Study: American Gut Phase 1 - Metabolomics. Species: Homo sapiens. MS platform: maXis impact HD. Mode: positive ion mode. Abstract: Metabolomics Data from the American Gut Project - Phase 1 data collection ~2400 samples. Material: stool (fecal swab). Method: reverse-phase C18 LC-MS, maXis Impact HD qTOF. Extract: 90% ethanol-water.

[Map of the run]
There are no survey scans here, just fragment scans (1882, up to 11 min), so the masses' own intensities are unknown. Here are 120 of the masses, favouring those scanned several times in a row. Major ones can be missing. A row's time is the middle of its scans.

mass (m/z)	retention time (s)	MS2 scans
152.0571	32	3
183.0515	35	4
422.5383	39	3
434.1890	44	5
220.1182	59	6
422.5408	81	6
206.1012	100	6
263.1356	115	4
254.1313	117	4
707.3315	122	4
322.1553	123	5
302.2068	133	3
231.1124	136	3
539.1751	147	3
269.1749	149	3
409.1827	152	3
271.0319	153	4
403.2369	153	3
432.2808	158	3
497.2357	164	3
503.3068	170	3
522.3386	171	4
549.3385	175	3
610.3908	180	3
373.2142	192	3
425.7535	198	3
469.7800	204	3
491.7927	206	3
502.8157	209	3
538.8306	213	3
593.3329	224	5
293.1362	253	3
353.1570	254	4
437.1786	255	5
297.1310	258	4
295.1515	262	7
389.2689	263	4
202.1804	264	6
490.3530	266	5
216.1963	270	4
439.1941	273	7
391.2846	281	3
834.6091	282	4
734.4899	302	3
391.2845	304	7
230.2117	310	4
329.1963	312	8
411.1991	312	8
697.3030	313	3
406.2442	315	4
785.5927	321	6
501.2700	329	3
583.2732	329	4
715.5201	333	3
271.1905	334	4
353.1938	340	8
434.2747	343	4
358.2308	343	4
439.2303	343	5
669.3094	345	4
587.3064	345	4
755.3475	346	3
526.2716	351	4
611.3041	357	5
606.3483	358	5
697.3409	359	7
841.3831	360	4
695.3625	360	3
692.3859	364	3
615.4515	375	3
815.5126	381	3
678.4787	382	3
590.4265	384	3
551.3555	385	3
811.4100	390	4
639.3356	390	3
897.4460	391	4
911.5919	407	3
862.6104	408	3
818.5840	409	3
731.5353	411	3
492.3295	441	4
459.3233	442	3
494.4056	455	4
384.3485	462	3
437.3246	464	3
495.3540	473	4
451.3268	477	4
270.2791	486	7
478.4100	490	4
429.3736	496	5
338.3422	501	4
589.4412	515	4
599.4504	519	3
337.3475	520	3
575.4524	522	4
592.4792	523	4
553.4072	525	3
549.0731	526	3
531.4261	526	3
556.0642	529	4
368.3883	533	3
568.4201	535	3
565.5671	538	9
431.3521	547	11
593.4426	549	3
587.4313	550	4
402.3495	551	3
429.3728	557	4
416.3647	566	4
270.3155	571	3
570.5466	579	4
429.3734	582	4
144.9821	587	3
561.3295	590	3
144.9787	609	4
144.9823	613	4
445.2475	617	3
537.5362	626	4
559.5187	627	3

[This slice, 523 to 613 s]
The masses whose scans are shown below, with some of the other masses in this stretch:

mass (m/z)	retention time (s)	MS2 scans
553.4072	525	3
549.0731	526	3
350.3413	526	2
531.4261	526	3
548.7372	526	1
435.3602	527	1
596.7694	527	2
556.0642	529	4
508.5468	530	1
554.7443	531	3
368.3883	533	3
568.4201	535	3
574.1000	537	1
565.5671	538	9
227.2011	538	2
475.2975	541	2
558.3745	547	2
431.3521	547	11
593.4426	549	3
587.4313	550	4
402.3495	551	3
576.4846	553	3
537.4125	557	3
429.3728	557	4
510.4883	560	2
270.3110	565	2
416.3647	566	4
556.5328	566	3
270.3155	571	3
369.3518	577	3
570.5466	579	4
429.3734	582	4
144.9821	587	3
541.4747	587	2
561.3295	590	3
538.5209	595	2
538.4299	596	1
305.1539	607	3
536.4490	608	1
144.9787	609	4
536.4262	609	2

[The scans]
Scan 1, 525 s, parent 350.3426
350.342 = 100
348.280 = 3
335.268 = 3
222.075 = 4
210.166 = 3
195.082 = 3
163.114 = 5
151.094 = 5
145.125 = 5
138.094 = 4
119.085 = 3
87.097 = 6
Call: Tentative composition C23H44NO+. This scan alone may not settle the call.

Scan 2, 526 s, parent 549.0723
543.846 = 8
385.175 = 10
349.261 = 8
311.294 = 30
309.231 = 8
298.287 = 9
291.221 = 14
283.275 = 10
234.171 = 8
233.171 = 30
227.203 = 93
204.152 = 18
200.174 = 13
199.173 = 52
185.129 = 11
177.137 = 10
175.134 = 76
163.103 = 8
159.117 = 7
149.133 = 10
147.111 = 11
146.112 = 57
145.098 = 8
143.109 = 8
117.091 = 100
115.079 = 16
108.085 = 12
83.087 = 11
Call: Small ions: 159.117 C12H15+, 149.133 C11H17+, 145.098 C6H13N2O2+, 117.091 C6H13O2+.

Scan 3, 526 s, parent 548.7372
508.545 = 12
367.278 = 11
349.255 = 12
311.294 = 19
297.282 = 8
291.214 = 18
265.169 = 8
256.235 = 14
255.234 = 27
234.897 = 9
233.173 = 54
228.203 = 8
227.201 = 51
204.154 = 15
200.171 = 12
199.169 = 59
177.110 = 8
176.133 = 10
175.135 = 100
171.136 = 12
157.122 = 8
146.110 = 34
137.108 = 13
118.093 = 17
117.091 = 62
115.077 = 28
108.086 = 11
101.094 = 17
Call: Small ions: 157.122 C9H17O2+, 117.091 C6H13O2+.

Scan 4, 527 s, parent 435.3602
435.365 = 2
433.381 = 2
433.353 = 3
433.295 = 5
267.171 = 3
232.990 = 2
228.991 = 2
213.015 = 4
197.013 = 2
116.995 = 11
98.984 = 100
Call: [M+H]+ of C24H51O4P; best candidate, uncertain: Tris(2-ethylhexyl)phosphate, CCCCC(CC)COP(=O)(OCC(CC)CCCC)OCC(CC)CCCC. Estimated probability 0.67. Class: Organic phosphoric acids and derivatives.
Peaks: 435.365 C24H52O4P+ precursor | 98.984 H4O4P+
Possible structures for C24H51O4P [M+H]+ (probability): Tris(2-ethylhexyl)phosphate, CCCCC(CC)COP(=O)(OCC(CC)CCCC)OCC(CC)CCCC: 67% | dodecyl dihexyl phosphate, CCCCCCCCCCCCOP(=O)(OCCCCCC)OCCCCCC: 5% | something else: 28%

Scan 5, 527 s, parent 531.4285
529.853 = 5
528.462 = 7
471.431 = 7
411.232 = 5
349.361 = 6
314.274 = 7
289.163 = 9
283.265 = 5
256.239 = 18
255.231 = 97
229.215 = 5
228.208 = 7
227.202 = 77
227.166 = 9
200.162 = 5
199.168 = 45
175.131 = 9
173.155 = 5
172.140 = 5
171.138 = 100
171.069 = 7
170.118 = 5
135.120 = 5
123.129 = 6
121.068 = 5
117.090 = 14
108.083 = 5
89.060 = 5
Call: Small ions: 170.118 C9H16NO2+, 89.060 C4H9O2+.

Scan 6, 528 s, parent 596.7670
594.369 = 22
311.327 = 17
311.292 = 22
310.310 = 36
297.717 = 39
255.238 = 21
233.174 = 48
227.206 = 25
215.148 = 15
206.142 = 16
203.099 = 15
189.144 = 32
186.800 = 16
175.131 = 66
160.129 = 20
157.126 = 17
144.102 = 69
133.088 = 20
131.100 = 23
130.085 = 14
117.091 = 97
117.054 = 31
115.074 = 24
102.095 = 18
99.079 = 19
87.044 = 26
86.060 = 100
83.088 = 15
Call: Small ions: 144.102 C7H14NO2+, 117.091 C6H13O2+, 117.054 C5H9O3+, 87.044 C4H7O2+, 86.060 C4H8NO+.

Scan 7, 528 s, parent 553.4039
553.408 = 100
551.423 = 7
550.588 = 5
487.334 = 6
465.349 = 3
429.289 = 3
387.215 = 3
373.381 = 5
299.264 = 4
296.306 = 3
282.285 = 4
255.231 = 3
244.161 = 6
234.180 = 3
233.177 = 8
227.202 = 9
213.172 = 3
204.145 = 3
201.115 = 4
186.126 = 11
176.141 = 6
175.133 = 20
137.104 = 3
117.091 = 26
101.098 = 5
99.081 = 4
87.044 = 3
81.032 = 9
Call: Small ions: 117.091 C6H13O2+, 99.081 C6H11O+, 87.044 C4H7O2+.

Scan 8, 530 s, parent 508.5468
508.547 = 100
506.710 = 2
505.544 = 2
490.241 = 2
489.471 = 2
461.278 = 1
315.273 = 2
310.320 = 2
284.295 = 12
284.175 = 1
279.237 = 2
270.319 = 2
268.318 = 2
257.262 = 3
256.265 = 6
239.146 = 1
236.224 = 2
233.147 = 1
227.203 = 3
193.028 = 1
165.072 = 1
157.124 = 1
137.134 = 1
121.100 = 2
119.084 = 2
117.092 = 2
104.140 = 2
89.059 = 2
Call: Tentative composition C34H70NO+. This scan alone may not settle the call.

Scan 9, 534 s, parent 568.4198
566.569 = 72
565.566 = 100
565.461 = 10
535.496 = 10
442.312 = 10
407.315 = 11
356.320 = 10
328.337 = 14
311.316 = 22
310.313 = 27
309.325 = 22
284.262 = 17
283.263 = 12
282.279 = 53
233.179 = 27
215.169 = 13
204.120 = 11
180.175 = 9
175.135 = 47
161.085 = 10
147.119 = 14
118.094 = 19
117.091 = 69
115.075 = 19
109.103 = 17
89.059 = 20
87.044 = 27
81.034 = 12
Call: Small ions: 117.091 C6H13O2+, 89.059 C4H9O2+.

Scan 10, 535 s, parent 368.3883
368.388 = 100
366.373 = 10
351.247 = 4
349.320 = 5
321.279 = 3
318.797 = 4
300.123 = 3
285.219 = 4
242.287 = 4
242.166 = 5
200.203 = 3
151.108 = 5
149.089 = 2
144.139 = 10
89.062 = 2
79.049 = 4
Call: Tentative composition C24H50NO+.

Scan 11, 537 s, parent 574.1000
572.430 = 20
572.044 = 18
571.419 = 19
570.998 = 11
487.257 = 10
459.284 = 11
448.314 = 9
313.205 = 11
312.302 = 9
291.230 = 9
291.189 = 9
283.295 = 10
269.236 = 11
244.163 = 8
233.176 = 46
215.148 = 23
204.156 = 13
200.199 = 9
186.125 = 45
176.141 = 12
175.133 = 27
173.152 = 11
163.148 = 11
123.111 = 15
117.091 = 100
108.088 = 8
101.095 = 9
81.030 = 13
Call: Small ions: 163.148 C12H19+, 117.091 C6H13O2+.

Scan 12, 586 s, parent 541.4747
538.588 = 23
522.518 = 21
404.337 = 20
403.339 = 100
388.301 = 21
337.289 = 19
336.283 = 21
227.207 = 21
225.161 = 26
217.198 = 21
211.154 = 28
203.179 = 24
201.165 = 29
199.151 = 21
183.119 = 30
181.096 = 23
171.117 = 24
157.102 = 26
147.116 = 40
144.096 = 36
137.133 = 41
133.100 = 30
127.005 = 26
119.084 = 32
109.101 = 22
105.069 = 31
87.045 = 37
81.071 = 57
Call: Small ions: 171.117 C13H15+, 157.102 C12H13+, 109.101 C8H13+.

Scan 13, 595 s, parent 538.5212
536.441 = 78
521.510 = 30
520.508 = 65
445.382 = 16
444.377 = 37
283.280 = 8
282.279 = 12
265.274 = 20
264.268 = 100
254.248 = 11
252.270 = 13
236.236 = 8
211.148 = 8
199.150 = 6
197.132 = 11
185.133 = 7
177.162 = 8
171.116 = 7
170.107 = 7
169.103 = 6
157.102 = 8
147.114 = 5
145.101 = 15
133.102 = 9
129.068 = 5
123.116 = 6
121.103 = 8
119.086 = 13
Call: Lipid: Cer 18:1;O2/16:0 (C34H67NO3, [M+H]+).
Peaks: 282.279 C18H36NO+ | 264.268 C18H34N+ | 254.248 C16H32NO+ | 252.270 C17H34N+ | 185.133 C14H17+ | 157.102 C12H13+ | 145.101 C11H13+ | 123.116 C9H15+ | 119.086 C9H11+

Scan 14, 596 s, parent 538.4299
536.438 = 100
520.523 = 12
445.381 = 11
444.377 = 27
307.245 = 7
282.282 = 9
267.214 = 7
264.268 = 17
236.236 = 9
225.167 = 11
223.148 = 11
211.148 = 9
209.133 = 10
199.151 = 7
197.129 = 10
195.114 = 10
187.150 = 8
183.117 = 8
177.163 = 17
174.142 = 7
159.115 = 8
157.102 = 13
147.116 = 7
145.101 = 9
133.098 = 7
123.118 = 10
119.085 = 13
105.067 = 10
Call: Small ions: 145.101 C11H13+, 119.085 C9H11+.

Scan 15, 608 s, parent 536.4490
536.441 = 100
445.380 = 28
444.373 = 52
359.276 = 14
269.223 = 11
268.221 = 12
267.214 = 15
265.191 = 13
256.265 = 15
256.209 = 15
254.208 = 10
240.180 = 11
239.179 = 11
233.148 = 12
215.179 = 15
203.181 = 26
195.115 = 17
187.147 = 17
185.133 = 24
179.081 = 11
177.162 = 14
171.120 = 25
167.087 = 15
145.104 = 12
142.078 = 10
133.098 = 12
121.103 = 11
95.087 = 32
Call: No confident match or formula.

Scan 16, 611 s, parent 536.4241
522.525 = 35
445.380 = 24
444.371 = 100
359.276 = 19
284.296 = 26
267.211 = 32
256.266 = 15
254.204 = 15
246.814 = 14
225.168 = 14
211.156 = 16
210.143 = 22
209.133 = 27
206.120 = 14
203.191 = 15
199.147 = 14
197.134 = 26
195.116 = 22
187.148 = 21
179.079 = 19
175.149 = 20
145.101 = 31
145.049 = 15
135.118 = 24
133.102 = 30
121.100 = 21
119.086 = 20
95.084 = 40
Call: Small ions: 145.101 C11H13+, 119.086 C9H11+.

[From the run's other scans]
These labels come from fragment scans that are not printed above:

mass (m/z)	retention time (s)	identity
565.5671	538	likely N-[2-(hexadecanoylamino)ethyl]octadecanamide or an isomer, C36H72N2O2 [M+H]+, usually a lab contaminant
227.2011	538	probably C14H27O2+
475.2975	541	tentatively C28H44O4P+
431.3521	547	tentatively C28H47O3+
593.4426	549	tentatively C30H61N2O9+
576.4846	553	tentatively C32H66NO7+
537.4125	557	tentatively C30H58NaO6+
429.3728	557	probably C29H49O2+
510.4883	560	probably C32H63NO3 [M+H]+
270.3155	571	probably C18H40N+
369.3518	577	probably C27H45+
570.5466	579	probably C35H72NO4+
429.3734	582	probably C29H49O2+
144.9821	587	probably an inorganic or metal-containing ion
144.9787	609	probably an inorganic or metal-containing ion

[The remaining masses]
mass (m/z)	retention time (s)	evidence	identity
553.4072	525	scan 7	unknown
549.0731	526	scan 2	unknown
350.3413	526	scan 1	tentatively C23H44NO+
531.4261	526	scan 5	unknown
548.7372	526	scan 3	unknown
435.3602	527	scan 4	tentatively Tris(2-ethylhexyl)phosphate, C24H51O4P [M+H]+, usually a lab contaminant
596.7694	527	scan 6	unknown
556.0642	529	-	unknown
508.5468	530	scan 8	tentatively C34H70NO+
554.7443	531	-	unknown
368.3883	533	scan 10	tentatively C24H50NO+
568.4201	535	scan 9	unknown
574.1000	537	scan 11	unknown
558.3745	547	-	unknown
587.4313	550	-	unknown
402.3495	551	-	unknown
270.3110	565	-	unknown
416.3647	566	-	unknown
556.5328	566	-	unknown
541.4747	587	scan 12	unknown
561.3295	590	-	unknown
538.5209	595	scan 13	Cer 18:1;O2/16:0, C34H67NO3 [M+H]+
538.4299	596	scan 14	unknown
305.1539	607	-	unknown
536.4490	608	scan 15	unknown
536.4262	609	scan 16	unknown